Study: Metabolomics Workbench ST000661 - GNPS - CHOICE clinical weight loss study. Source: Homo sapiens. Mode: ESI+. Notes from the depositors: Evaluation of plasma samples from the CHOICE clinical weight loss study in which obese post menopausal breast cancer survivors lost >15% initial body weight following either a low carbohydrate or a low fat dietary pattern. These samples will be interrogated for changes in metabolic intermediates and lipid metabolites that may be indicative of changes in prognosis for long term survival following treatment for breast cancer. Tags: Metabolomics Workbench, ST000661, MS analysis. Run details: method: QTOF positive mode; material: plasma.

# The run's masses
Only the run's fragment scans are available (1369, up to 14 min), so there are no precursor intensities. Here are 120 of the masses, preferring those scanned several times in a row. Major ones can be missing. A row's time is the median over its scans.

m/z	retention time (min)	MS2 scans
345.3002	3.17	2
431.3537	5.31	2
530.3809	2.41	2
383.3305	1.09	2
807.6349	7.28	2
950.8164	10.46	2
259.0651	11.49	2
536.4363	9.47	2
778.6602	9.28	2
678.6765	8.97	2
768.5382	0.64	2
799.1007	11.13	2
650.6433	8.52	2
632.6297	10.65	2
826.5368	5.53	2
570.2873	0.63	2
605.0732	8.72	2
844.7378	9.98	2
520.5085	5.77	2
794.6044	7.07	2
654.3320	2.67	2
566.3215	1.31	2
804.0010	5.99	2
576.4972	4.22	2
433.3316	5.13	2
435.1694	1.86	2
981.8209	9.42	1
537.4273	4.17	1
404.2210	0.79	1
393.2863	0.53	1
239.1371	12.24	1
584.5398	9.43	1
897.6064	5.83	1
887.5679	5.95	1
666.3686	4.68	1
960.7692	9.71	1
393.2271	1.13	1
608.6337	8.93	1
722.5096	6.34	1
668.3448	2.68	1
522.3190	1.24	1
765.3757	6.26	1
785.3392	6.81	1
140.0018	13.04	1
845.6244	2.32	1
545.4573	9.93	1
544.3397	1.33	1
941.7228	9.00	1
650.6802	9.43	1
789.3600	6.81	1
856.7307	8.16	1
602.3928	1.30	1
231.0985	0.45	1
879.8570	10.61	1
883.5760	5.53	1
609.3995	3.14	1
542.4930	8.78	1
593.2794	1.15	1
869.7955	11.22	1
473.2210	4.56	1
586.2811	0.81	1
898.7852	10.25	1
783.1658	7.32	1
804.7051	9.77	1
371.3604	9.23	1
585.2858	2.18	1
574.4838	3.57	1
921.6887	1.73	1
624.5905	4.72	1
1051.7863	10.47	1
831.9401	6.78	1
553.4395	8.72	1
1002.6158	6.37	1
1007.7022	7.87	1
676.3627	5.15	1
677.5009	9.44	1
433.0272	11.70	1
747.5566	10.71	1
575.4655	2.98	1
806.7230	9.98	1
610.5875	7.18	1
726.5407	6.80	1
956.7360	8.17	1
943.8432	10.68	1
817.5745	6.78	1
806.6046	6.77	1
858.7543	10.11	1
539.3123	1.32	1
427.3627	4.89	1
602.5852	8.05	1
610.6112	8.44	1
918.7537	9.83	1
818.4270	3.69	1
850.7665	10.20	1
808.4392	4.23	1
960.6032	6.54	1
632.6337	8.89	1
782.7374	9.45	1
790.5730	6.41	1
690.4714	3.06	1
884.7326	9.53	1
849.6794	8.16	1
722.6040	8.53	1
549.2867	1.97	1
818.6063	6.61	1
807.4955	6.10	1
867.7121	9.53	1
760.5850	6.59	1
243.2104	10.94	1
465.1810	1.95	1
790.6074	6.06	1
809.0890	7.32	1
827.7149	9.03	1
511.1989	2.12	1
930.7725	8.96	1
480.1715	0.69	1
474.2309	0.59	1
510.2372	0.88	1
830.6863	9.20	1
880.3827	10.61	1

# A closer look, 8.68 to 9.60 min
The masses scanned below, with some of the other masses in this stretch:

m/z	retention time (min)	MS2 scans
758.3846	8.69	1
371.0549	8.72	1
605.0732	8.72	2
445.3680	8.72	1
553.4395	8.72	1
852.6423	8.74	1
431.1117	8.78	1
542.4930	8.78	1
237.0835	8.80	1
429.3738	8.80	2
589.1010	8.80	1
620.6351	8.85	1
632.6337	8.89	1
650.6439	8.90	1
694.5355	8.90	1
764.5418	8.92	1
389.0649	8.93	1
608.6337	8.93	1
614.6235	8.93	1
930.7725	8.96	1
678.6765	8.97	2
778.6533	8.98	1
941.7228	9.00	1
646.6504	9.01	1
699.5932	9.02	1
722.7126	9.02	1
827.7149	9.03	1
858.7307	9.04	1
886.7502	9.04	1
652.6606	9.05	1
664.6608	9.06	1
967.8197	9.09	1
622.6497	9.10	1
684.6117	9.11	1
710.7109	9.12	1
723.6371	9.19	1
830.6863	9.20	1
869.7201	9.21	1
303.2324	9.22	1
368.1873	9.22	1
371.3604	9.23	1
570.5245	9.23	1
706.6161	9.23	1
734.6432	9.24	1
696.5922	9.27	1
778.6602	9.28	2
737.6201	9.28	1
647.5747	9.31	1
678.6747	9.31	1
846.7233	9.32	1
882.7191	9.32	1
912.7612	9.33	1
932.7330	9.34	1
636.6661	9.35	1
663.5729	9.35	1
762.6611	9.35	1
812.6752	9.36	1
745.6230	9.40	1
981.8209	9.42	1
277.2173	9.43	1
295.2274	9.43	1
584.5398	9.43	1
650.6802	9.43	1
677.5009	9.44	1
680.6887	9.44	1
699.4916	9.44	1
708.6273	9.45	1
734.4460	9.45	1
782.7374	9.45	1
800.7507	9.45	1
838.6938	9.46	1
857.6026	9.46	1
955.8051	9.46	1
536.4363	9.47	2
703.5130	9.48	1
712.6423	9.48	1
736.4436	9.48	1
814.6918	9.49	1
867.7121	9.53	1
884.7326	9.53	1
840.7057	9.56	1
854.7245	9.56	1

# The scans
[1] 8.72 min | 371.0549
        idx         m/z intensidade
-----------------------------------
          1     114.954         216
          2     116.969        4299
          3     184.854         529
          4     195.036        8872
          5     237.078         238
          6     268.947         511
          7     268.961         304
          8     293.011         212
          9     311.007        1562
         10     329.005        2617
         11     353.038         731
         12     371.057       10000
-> Reads as metal adduct ion. Estimated probability 0.78.

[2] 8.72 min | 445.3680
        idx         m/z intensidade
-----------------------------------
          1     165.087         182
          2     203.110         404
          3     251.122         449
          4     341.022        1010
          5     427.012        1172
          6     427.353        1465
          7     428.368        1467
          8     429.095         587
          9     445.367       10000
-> Tentative composition C29H49O3+. A better scan would help confirm this.

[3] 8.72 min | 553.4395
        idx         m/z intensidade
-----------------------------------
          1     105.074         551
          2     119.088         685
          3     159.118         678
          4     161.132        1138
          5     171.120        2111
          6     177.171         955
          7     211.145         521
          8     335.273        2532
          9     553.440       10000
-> C40H57O+; most likely C40H56O as [M+H]+. No structure assigned.

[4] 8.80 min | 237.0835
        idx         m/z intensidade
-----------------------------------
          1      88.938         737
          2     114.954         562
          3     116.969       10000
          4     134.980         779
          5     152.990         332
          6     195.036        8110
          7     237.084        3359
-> Reads as inorganic or metal-containing ion. Estimated probability 0.93.

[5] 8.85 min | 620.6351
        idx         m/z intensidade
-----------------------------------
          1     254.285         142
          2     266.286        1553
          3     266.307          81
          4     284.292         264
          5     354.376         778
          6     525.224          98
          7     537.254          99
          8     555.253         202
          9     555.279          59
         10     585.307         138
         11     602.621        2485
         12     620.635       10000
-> Ion formula C41H82NO2+; adduct and structure open. A better scan would help confirm this.

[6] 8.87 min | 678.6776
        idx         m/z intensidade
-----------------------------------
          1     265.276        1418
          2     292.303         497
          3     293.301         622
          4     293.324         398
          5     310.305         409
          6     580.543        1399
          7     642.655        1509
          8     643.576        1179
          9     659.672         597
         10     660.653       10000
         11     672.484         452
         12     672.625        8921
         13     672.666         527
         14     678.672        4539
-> Tentative composition C44H88NO3+. A better scan would help confirm this. Some main peaks are unassigned, so the spectrum may be mixed.

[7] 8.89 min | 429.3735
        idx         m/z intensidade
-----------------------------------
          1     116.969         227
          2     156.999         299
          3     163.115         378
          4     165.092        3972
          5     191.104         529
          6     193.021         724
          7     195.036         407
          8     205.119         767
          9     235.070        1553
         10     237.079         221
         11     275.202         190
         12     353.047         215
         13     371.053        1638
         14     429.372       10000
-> Ion formula C29H49O2+; adduct and structure open. A better scan would help confirm this.

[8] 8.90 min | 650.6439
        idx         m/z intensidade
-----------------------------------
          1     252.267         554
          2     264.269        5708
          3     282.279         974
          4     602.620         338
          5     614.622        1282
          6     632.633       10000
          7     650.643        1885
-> ceramide; Cer 18:1;O2/24:0; C42H83NO3; [M+H]+.
Assigned peaks:
  650.643: C42H84NO3+ precursor
  632.633: C42H82NO2+ loss of H2O
  614.622: C42H80NO+ loss of 2 H2O
  282.279: C18H36NO+
  264.269: C18H34N+
  252.267: C17H34N+

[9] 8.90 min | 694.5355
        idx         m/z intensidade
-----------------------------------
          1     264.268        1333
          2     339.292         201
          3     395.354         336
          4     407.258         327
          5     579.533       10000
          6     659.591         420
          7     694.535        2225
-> Ion formula C37H77NO8P+; adduct and structure open.

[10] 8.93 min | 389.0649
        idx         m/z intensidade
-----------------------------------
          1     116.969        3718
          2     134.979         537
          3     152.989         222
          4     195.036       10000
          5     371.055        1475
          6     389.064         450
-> The ion at 195.036 would be the monomer if this is a proton-bound dimer. Mass differences fit H2O to 371.055.

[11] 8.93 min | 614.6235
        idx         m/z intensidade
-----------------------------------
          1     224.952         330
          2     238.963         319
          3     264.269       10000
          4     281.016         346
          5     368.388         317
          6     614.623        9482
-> Elutes with scan 8, and the two masses fit one molecule, C42H83NO3, as [M+H]+ there and [M+H-2H2O]+ here. The ion is then C42H80NO+.
Assigned peaks:
  614.623: C42H80NO+ precursor
  264.269: C18H34N+

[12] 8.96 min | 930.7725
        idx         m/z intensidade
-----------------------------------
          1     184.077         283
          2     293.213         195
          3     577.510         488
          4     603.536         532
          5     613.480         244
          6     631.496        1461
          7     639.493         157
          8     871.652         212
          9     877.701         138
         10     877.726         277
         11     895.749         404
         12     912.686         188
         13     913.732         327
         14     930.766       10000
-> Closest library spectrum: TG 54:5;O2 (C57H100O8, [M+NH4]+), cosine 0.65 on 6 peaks; too weak to name it.

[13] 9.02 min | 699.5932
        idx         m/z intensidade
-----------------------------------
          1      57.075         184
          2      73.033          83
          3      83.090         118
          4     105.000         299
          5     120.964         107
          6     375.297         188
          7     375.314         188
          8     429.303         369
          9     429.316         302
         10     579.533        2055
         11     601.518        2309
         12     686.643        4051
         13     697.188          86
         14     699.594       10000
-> Reads as inorganic or metal-containing ion. Estimated probability 0.80.

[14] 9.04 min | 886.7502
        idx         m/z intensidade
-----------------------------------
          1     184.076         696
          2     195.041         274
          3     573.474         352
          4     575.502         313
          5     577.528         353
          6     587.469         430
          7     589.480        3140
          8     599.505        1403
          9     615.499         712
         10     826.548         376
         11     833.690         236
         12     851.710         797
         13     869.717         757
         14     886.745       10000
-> Ion formula C55H100NO7+; adduct and structure open. Estimated probability 0.98. Class: Glycerolipids.
Assigned peaks:
  886.745: C55H100NO7+ precursor
  851.710: C55H95O6+ loss of H2O + NH3
  615.499: C39H67O5+
  599.505: C39H67O4+
  589.480: C37H65O5+
  587.469: C37H63O5+
  575.502: C37H67O4+
  573.474: C33H65O7+
  184.076: C12H10NO+

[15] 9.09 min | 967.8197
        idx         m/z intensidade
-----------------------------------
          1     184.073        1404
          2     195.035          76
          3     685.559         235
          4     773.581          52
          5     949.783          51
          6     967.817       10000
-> [M+H]+ of C57H111N2O7P; a weak lead is CCCCCCCCC=CCCCCCC(=O)OC(C=CCCCCCCCCCCCC)C(COP(=O)([O-])OCC[N+](C)(C)C)NC(=O)CCCCCCCCCCCCCCCCCC or something close to it. Estimated probability 0.51.
Assigned peaks:
  967.817: C57H112N2O7P+ precursor
  184.073: C5H15NO4P+

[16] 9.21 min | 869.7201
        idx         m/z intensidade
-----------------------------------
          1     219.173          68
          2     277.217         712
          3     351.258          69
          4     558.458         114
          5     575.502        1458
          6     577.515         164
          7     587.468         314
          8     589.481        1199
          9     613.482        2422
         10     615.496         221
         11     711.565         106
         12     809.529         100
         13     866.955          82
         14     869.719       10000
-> Tentative composition C55H97O7+.
Assigned peaks:
  869.719: C55H97O7+ precursor
  615.496: C39H67O5+
  613.482: C39H65O5+
  589.481: C37H65O5+
  587.468: C37H63O5+
  575.502: C37H67O4+
  277.217: C18H29O2+

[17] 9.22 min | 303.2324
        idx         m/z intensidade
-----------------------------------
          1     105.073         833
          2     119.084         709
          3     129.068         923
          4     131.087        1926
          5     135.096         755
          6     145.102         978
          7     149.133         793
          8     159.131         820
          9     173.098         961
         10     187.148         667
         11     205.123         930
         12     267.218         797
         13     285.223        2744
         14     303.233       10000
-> Ion formula C20H31O2+; adduct and structure open. Estimated probability 1.00.
Assigned peaks:
  303.233: C20H31O2+ precursor
  285.223: C20H29O+ loss of H2O
  205.123: C13H17O2+ loss of C7H14
  187.148: C14H19+
  149.133: C11H17+
  145.102: C11H13+
  131.087: C10H11+

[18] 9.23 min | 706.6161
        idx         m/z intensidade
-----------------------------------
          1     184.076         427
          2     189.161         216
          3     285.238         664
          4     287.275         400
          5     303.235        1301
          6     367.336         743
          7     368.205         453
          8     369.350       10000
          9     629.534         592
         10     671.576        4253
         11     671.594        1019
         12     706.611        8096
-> Likely the lipid CE 20:4;O (C47H76O3, [M+NH4]+). Estimated probability 0.76.
Assigned peaks:
  706.611: C47H80NO3+ precursor
  671.576: C47H75O2+ loss of H2O + NH3
  369.350: C27H45+
  367.336: C27H43+
  287.275: C21H35+
  184.076: C12H10NO+

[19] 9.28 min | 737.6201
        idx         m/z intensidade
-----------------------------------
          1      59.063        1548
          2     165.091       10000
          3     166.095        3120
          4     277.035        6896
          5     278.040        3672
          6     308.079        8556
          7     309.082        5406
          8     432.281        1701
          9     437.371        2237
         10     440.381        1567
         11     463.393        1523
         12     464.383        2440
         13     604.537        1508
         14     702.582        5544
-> Tentative composition C47H81N2O4+. Another ion of the same compound would help confirm this.

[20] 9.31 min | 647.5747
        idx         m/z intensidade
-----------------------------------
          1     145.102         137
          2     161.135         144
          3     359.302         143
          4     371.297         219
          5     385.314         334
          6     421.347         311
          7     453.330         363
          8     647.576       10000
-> Tentative composition C45H75O2+.

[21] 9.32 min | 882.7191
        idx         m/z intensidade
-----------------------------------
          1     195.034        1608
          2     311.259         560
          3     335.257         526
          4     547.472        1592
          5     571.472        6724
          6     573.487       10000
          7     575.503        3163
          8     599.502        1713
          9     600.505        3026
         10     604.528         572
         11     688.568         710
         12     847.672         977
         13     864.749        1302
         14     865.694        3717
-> C55H96NO7+; most likely C55H92O7 as [M+NH4]+. No structure assigned. Estimated probability 0.72. Class: Glycerolipids.
Assigned peaks:
  865.694: C55H93O7+ loss of NH3
  599.502: C39H67O4+
  575.503: C37H67O4+
  573.487: C37H65O4+
  571.472: C37H63O4+
  547.472: C35H63O4+
  335.257: C21H35O3+
  311.259: C19H35O3+

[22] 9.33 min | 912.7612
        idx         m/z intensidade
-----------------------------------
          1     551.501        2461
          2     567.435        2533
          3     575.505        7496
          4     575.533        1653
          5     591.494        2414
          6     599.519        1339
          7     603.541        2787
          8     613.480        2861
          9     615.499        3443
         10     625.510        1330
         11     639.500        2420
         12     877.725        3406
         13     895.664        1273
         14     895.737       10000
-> Tentative composition C57H102NO7+. Estimated probability 0.75.
Assigned peaks:
  895.737: C57H99O7+ loss of NH3
  877.725: C57H97O6+ loss of H2O + NH3
  639.500: C41H67O5+
  625.510: C40H67NO4+•
  615.499: C39H67O5+
  613.480: C39H65O5+
  575.505: C37H67O4+
  551.501: C35H67O4+

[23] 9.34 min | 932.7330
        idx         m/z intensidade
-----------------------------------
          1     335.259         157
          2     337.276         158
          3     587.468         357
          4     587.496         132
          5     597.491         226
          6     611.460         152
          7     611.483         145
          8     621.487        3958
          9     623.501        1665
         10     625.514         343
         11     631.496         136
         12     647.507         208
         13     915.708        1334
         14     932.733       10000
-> Tentative composition C59H98NO7+. Estimated probability 0.59.
Assigned peaks:
  932.733: C59H98NO7+ precursor
  915.708: C59H95O7+ loss of NH3
  647.507: C43H67O4+
  623.501: C41H67O4+
  621.487: C41H65O4+
  587.468: C37H63O5+

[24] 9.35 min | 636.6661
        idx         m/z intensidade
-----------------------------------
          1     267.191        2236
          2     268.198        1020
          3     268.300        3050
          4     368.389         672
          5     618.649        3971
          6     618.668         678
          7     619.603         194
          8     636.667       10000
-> Ion formula C42H86NO2+; adduct and structure open. A better scan would help confirm this.

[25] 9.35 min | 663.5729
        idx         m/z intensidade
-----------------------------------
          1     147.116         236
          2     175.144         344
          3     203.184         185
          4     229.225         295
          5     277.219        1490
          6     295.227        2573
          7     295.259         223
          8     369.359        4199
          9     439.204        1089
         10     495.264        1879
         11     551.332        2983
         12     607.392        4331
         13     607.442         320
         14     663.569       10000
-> Tentative composition C45H75O3+. Another ion of the same compound would help confirm this.

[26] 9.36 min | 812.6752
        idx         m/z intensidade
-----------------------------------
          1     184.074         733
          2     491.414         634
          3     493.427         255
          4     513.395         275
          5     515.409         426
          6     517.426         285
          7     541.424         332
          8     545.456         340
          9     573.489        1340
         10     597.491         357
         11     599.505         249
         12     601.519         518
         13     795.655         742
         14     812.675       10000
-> Precursor ion composition C51H90NO6+; no structure assigned.
Assigned peaks:
  812.675: C51H90NO6+ precursor
  795.655: C51H87O6+ loss of NH3
  601.519: C39H69O4+
  599.505: C39H67O4+
  597.491: C39H65O4+
  573.489: C37H65O4+
  545.456: C35H61O4+
  541.424: C35H57O4+
  517.426: C33H57O4+
  515.409: C33H55O4+
  513.395: C33H53O4+
  493.427: C31H57O4+
  491.414: C34H53NO+•

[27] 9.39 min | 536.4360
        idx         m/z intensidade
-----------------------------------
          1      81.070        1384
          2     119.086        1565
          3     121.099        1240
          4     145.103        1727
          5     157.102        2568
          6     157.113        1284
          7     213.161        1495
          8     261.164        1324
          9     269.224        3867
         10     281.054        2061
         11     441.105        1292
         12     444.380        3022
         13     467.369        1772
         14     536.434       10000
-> Low-mass fragments fit 157.102 C12H13+, 119.086 C9H11+, 81.070 C6H9+.

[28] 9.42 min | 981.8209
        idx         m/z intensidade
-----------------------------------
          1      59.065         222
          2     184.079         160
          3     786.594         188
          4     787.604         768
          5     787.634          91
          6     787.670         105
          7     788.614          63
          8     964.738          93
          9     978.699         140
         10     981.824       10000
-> Tentative composition C61H109N2O7+. Another ion of the same compound would help confirm this.

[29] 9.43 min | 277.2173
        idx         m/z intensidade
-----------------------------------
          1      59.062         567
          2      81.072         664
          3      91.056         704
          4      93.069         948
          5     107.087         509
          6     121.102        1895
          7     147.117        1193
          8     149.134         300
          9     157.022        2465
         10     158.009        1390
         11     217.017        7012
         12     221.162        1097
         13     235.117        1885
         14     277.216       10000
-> Tentative composition C18H29O2+. A better scan would help confirm this.

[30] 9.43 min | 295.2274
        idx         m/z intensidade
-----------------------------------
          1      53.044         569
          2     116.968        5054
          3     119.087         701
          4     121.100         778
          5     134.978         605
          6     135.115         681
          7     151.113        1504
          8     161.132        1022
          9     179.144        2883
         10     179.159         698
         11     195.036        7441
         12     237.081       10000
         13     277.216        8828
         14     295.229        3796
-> Tentative composition C18H31O3+. Another ion of the same compound would help confirm this. Some main peaks are unassigned, so the spectrum may be mixed.

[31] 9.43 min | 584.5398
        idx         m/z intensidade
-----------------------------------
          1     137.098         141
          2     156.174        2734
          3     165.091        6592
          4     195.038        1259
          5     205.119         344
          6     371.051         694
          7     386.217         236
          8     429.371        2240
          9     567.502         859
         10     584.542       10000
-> Tentative formulas, best first: C39H70NO2+, score 0.88. Top candidate: [M+H]+ of C39H69NO2. Under C39H70NO2+: assigned ions: 429.371 C29H49O2+, 165.091 C10H13O2+, 156.174 C10H22N+.

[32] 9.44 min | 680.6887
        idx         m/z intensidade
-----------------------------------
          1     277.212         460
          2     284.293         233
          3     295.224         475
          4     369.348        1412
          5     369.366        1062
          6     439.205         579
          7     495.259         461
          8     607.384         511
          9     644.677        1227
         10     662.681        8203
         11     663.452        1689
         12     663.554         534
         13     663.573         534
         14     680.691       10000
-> Likely the lipid Cer 44:0;O2 (C44H89NO3, [M+H]+). A better scan would help confirm this. Estimated probability 0.87.
Assigned peaks:
  680.691: C44H90NO3+ precursor
  662.681: C44H88NO2+ loss of H2O

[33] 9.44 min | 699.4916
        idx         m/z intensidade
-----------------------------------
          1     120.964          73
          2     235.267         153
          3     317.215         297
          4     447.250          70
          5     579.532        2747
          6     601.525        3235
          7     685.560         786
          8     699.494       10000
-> Tentative composition C37H73NaO8P+. A better scan would help confirm this.

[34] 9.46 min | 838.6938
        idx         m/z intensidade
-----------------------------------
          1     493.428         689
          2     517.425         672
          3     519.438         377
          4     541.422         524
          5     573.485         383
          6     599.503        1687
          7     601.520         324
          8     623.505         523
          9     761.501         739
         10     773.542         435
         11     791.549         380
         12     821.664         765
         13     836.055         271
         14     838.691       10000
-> Ion formula C53H92NO6+; adduct and structure open. Estimated probability 0.96. Class: Glycerolipids.
Assigned peaks:
  838.691: C53H92NO6+ precursor
  821.664: C53H89O6+ loss of NH3
  623.505: C41H67O4+
  601.520: C39H69O4+
  599.503: C39H67O4+
  573.485: C37H65O4+
  519.438: C33H59O4+
  517.425: C33H57O4+

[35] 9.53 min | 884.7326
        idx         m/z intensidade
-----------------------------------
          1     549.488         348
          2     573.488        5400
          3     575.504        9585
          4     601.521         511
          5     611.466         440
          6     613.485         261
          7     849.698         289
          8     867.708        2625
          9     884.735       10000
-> Tentative composition C55H98NO7+.
Assigned peaks:
  884.735: C55H98NO7+ precursor
  867.708: C55H95O7+ loss of NH3
  611.466: C39H63O5+
  601.521: C39H69O4+
  575.504: C37H67O4+
  573.488: C37H65O4+

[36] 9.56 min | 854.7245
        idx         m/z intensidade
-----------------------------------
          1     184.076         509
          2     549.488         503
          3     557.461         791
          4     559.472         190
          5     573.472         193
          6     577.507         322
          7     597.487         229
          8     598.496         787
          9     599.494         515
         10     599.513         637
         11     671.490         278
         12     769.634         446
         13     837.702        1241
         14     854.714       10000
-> Precursor ion composition C54H96NO6+; no structure assigned.
Assigned peaks:
  854.714: C54H96NO6+ precursor
  837.702: C54H93O6+ loss of NH3
  769.634: C49H85O6+ loss of C5H11N
  599.494: C38H65NO4+•
  598.496: C39H66O4+•
  597.487: C39H65O4+
  577.507: C36H67NO4+•
  559.472: C36H63O4+
  549.488: C35H65O4+
  184.076: C12H10NO+

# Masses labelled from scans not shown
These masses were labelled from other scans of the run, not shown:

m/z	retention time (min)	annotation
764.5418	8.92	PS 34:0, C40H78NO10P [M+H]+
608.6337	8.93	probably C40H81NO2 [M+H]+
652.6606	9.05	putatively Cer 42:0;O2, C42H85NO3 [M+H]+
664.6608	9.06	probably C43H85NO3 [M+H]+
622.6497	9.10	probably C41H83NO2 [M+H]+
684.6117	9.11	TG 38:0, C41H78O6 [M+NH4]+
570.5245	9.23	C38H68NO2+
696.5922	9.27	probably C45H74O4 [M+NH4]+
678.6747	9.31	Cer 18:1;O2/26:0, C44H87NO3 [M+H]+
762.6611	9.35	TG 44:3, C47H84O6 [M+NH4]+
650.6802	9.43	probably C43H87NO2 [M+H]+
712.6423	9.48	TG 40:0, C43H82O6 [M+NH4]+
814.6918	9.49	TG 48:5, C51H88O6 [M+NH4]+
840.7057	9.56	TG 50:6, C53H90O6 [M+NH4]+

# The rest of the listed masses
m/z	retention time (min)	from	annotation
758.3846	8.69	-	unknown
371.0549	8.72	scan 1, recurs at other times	probably a metal adduct ion (perhaps background, or a peak's tail)
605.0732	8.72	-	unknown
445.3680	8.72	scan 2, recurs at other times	tentatively C29H49O3+ (perhaps background, or a peak's tail)
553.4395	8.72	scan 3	probably C40H56O [M+H]+
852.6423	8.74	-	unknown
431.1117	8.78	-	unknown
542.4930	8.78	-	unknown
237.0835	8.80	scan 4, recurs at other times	probably an inorganic or metal-containing ion (perhaps background, or a peak's tail)
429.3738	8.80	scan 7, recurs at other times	probably C29H49O2+ (perhaps background, or a peak's tail)
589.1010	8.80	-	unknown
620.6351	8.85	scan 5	probably C41H82NO2+
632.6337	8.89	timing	probably [M+H-H2O]+ of the molecule that gives 650.6439 (Cer 18:1;O2/24:0)
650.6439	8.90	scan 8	Cer 18:1;O2/24:0, C42H83NO3 [M+H]+
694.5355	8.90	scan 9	probably C37H77NO8P+
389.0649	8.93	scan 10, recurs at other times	unknown (perhaps background, or a peak's tail)
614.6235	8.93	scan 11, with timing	probably [M+H-2H2O]+ of the molecule that gives 650.6439 (Cer 18:1;O2/24:0)
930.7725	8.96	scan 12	unknown
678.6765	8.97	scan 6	tentatively C44H88NO3+ (the spectrum may be mixed)
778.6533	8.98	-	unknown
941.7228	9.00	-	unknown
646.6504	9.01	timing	probably [M+H-H2O]+ of the molecule that gives 664.6608 (C43H85NO3)
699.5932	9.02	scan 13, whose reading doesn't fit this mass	unknown
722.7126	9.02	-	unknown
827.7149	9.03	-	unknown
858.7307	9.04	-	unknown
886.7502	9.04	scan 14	C55H100NO7+
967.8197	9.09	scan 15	tentatively CCCCCCCCC=CCCCCCC(=O)OC(C=CCCCCCCCCCCCC)C(COP(=O)([O-])OCC[N+](C)(C)C)NC(=O)CCCCCCCCCCCCCCCCCC or an isomer, C57H111N2O7P [M+H]+
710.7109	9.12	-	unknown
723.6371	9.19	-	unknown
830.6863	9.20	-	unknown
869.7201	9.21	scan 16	tentatively C55H97O7+
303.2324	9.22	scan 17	C20H31O2+
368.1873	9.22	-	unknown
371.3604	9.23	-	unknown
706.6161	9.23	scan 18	likely CE 20:4;O, C47H76O3 [M+NH4]+
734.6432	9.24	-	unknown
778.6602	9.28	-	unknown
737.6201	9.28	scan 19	tentatively C47H81N2O4+
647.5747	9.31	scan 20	tentatively C45H75O2+
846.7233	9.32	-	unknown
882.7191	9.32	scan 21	probably C55H92O7 [M+NH4]+
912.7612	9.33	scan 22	tentatively C57H102NO7+
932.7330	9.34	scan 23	tentatively C59H98NO7+
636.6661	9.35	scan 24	probably C42H86NO2+
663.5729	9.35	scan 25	tentatively C45H75O3+
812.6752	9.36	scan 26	C51H90NO6+
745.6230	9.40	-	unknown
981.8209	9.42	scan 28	tentatively C61H109N2O7+
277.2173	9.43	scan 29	tentatively C18H29O2+
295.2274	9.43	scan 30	tentatively C18H31O3+ (the spectrum may be mixed)
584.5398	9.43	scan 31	unknown
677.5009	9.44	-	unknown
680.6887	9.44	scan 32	likely Cer 44:0;O2, C44H89NO3 [M+H]+
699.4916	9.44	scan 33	tentatively C37H73NaO8P+
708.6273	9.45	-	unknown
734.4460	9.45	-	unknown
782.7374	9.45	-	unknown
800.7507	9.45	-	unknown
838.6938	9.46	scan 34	C53H92NO6+
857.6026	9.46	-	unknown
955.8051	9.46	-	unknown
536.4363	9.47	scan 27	unknown
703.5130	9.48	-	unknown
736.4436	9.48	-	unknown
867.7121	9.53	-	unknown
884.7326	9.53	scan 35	tentatively C55H98NO7+
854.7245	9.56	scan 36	C54H96NO6+

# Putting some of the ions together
- At 8.90 min, 3 masses probably come from one molecule, Cer 18:1;O2/24:0 (C42H83NO3): 650.6439 [M+H]+, 632.6337 [M+H-H2O]+ and 614.6235 [M+H-2H2O]+.
- At 9.06 min, 2 masses probably come from one molecule, C43H85NO3: 664.6608 [M+H]+ and 646.6504 [M+H-H2O]+.